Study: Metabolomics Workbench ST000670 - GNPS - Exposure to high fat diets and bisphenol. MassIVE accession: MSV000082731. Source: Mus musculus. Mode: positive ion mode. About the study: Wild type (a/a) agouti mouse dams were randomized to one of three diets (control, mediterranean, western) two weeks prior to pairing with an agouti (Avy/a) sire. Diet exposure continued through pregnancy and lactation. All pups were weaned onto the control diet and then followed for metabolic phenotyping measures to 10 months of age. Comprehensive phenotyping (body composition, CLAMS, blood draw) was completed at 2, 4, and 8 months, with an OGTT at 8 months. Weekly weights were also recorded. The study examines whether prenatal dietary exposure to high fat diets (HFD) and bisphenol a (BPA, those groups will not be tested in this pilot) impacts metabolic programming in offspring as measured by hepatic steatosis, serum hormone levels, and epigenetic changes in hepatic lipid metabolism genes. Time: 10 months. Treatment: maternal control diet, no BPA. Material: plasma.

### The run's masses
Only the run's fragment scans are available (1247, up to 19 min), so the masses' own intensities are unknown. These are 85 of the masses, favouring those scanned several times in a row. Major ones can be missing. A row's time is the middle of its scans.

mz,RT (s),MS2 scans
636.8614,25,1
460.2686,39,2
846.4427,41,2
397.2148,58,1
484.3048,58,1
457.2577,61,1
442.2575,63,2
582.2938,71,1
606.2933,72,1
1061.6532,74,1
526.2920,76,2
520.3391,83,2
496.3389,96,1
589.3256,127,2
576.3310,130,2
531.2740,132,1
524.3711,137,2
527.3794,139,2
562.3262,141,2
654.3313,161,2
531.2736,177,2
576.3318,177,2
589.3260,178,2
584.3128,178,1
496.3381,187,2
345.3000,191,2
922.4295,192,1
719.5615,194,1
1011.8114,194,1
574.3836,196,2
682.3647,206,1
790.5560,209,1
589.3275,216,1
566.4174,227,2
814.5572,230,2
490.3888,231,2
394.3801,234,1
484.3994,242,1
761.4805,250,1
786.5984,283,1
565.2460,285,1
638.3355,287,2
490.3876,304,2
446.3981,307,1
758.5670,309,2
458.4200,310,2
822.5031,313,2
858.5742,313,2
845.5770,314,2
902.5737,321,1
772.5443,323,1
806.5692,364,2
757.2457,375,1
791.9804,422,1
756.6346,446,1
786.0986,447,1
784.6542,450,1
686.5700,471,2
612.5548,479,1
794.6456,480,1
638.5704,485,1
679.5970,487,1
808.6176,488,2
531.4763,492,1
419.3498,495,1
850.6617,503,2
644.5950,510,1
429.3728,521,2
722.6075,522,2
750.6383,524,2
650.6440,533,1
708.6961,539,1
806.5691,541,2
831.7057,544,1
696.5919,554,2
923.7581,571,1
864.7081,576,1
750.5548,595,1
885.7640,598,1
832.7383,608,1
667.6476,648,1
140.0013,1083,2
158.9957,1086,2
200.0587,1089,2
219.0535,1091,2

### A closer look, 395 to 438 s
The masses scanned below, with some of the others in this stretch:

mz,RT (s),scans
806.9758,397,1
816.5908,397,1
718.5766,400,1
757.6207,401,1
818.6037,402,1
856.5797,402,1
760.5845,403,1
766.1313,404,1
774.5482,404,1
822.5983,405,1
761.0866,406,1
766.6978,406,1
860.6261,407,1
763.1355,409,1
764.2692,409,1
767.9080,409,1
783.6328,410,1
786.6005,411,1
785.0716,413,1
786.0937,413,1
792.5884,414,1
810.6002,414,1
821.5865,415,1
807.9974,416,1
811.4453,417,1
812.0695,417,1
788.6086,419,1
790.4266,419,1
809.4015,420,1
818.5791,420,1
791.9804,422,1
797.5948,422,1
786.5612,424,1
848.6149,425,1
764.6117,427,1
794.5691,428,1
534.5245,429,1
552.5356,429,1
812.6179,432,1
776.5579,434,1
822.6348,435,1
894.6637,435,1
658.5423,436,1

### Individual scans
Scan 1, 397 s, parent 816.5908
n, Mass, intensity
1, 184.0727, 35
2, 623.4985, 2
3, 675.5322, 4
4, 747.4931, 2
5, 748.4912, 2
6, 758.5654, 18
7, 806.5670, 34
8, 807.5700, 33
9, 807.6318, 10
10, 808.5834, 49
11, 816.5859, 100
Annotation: ether phosphatidylcholine; PC O-40:8; C48H82NO7P; [M+H]+.
Peak formulas, by exact mass:
  184.0727 = C5H15NO4P+
  758.5654 = C46H79O6P+•
  816.5859 = C48H83NO7P+ (precursor)

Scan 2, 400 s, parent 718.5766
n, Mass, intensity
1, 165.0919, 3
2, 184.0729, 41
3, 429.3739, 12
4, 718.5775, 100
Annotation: [M+H]+ of PC O-32:1, C40H80NO7P (rule-based lipid annotation).
Peak formulas, by exact mass:
  165.0919 = C10H13O2+
  184.0729 = C5H15NO4P+
  718.5775 = C40H81NO7P+ (precursor)

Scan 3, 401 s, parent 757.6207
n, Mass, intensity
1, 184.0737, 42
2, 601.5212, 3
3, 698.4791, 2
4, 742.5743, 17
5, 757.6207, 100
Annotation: Level 3: SM 38:2;O2 | C43H85N2O6P | [M+H]+.
Peak formulas, by exact mass:
  184.0737 = C5H15NO4P+
  757.6207 = C43H86N2O6P+ (precursor)

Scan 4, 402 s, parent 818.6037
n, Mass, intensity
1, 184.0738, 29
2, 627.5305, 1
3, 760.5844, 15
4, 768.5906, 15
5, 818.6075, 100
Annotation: ether phosphatidylcholine; PC O-40:7; C48H84NO7P; [M+H]+.
Peak formulas, by exact mass:
  184.0738 = C5H15NO4P+
  768.5906 = C44H83NO7P+ loss of C4H2
  818.6075 = C48H85NO7P+ (precursor)

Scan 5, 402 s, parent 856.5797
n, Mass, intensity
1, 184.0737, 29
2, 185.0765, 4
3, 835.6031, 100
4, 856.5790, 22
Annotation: Tentative composition C48H84NNaO8P+. This scan alone may not settle the call. Some main peaks are unassigned, so the spectrum may be mixed.

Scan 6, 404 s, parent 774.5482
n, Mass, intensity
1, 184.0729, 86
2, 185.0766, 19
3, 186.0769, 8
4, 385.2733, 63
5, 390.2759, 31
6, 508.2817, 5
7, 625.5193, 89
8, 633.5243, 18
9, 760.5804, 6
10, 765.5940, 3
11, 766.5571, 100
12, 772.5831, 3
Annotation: Tentative composition C45H77NO7P+. Estimated probability 0.85. Likely class: Glycerophospholipids. This scan alone may not settle the call.
Peak formulas, by exact mass:
  184.0729 = C5H15NO4P+
  390.2759 = C20H41NO4P+
  508.2817 = C27H43NO6P+
  633.5243 = C43H69O3+

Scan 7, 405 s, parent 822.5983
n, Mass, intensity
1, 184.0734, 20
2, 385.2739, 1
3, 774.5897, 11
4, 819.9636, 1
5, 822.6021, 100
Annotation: Tentative composition C47H85NO8P+. This scan alone may not settle the call. Estimated probability 0.71.
Peak formulas, by exact mass:
  184.0734 = C5H15NO4P+
  822.6021 = C47H85NO8P+ (precursor)

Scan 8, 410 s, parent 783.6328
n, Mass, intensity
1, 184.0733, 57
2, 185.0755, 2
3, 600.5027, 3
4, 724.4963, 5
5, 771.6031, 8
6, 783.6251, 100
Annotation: Fragments are those of a sphingomyelin. Mass fits SM 40:3;O2, C45H87N2O6P, as [M+H]+. Sum composition; the individual chains are not resolved.
Peak formulas, by exact mass:
  184.0733 = C5H15NO4P+

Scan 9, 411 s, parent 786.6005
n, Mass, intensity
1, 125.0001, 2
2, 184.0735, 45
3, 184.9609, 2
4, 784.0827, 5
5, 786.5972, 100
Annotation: Fragments are those of a phosphatidylcholine. Mass fits PC 36:2, C44H84NO8P, as [M+H]+.
Peak formulas, by exact mass:
  125.0001 = C2H6O4P+
  184.0735 = C5H15NO4P+
  786.5972 = C44H85NO8P+ (precursor)

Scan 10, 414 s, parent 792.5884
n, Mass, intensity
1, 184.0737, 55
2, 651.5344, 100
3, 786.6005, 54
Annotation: [M+H]+ of PC O-38:6, C46H82NO7P (rule-based lipid annotation).
Peak formulas, by exact mass:
  184.0737 = C5H15NO4P+

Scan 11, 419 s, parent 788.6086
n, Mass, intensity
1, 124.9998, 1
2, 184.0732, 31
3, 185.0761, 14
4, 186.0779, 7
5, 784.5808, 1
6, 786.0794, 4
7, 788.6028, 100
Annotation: The ion is C44H85NO8P+. What was isolated is the M+2 isotope of that ion. Estimated probability 0.94.

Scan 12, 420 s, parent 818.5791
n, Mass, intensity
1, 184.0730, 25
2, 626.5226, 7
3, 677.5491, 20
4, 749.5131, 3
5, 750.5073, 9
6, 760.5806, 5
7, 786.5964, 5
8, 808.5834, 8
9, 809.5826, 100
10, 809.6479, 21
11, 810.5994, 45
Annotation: Tentative composition C46H86KNO6P+. This ion alone may not settle the call. Some main peaks are unassigned, so the spectrum may be mixed.

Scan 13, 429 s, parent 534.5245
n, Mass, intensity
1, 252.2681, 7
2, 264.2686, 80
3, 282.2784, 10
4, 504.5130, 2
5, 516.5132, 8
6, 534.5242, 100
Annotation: The ion is C35H68NO2+. Estimated probability 1.00.
Peak formulas, by exact mass:
  252.2681 = C17H34N+
  264.2686 = C18H34N+
  282.2784 = C18H36NO+
  516.5132 = C35H66NO+ loss of H2O
  534.5242 = C35H68NO2+ (precursor)

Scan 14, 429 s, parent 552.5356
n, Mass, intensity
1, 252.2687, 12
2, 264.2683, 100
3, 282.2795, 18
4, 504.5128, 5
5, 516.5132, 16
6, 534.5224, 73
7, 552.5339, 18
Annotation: Cer 18:1;O2/17:0, C35H69NO3, [M+H]+; ceramide by its class-specific fragments. Double-bond positions are not determined.
Peak formulas, by exact mass:
  252.2687 = C17H34N+
  264.2683 = C18H34N+
  282.2795 = C18H36NO+
  504.5128 = C34H66NO+ loss of CH4O2
  516.5132 = C35H66NO+ loss of 2 H2O
  534.5224 = C35H68NO2+ loss of H2O
  552.5339 = C35H70NO3+ (precursor)

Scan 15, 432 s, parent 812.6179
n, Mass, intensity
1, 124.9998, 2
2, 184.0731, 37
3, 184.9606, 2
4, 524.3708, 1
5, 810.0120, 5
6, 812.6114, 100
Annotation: Lipid: PC 38:3 (C46H86NO8P, [M+H]+). Only the total of carbons and double bonds is known.
Peak formulas, by exact mass:
  124.9998 = C2H6O4P+
  184.0731 = C5H15NO4P+
  812.6114 = C46H87NO8P+ (precursor)

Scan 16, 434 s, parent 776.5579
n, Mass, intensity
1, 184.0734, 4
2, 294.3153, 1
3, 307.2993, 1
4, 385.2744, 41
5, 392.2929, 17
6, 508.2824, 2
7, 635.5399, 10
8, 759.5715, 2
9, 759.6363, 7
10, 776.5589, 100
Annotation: The ion is C45H79NO7P+. Estimated probability 1.00.
Peak formulas, by exact mass:
  184.0734 = C5H15NO4P+
  508.2824 = C27H43NO6P+
  635.5399 = C43H71O3+
  776.5589 = C45H79NO7P+ (precursor)

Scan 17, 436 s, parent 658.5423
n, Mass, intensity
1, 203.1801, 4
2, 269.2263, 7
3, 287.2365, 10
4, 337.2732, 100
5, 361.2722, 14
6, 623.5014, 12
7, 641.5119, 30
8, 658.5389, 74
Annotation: diacylglycerol; DG 18:2_20:4; C41H68O5; [M+NH4]+.
Peak formulas, by exact mass:
  203.1801 = C15H23+
  269.2263 = C20H29+
  287.2365 = C20H31O+
  337.2732 = C21H37O3+
  361.2722 = C23H37O3+
  623.5014 = C41H67O4+ loss of H2O + NH3
  641.5119 = C41H69O5+ loss of NH3
  658.5389 = C41H72NO5+ (precursor)

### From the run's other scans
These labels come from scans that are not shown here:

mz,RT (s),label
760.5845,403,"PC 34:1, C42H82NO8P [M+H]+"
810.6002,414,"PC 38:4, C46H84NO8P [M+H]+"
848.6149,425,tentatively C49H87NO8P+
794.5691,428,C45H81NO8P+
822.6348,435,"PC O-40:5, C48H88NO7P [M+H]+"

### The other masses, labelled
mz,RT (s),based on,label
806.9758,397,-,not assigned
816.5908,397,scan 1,"PC O-40:8, C48H82NO7P [M+H]+"
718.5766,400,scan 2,"PC O-32:1, C40H80NO7P [M+H]+"
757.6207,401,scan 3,"SM 38:2;O2, C43H85N2O6P [M+H]+"
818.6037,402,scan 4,"PC O-40:7, C48H84NO7P [M+H]+"
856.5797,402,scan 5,tentatively C48H84NNaO8P+ (the spectrum may be mixed)
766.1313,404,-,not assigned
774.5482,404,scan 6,tentatively C45H77NO7P+
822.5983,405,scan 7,tentatively C47H85NO8P+
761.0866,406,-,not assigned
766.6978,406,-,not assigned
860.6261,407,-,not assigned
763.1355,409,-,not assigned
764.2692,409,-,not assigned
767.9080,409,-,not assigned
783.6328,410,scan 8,"SM 40:3;O2, C45H87N2O6P [M+H]+"
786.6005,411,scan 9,"PC 36:2, C44H84NO8P [M+H]+"
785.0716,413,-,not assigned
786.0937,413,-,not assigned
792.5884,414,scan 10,"PC O-38:6, C46H82NO7P [M+H]+"
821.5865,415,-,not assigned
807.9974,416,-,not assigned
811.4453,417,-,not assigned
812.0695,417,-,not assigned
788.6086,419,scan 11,perhaps an isotope peak of C44H85NO8P+
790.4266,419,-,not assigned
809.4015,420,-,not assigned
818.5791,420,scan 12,tentatively C46H86KNO6P+ (the spectrum may be mixed)
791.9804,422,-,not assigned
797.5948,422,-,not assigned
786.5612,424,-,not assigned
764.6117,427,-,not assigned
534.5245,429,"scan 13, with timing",probably [M+H-H2O]+ of the molecule that gives 552.5356 (Cer 18:1;O2/17:0)
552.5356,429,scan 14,"Cer 18:1;O2/17:0, C35H69NO3 [M+H]+"
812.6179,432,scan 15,"PC 38:3, C46H86NO8P [M+H]+"
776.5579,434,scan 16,C45H79NO7P+
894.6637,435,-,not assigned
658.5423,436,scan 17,"DG 18:2_20:4, C41H68O5 [M+NH4]+"

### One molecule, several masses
- At 429 s, 2 masses probably come from one molecule, Cer 18:1;O2/17:0 (C35H69NO3): 552.5356 [M+H]+ and 534.5245 [M+H-H2O]+.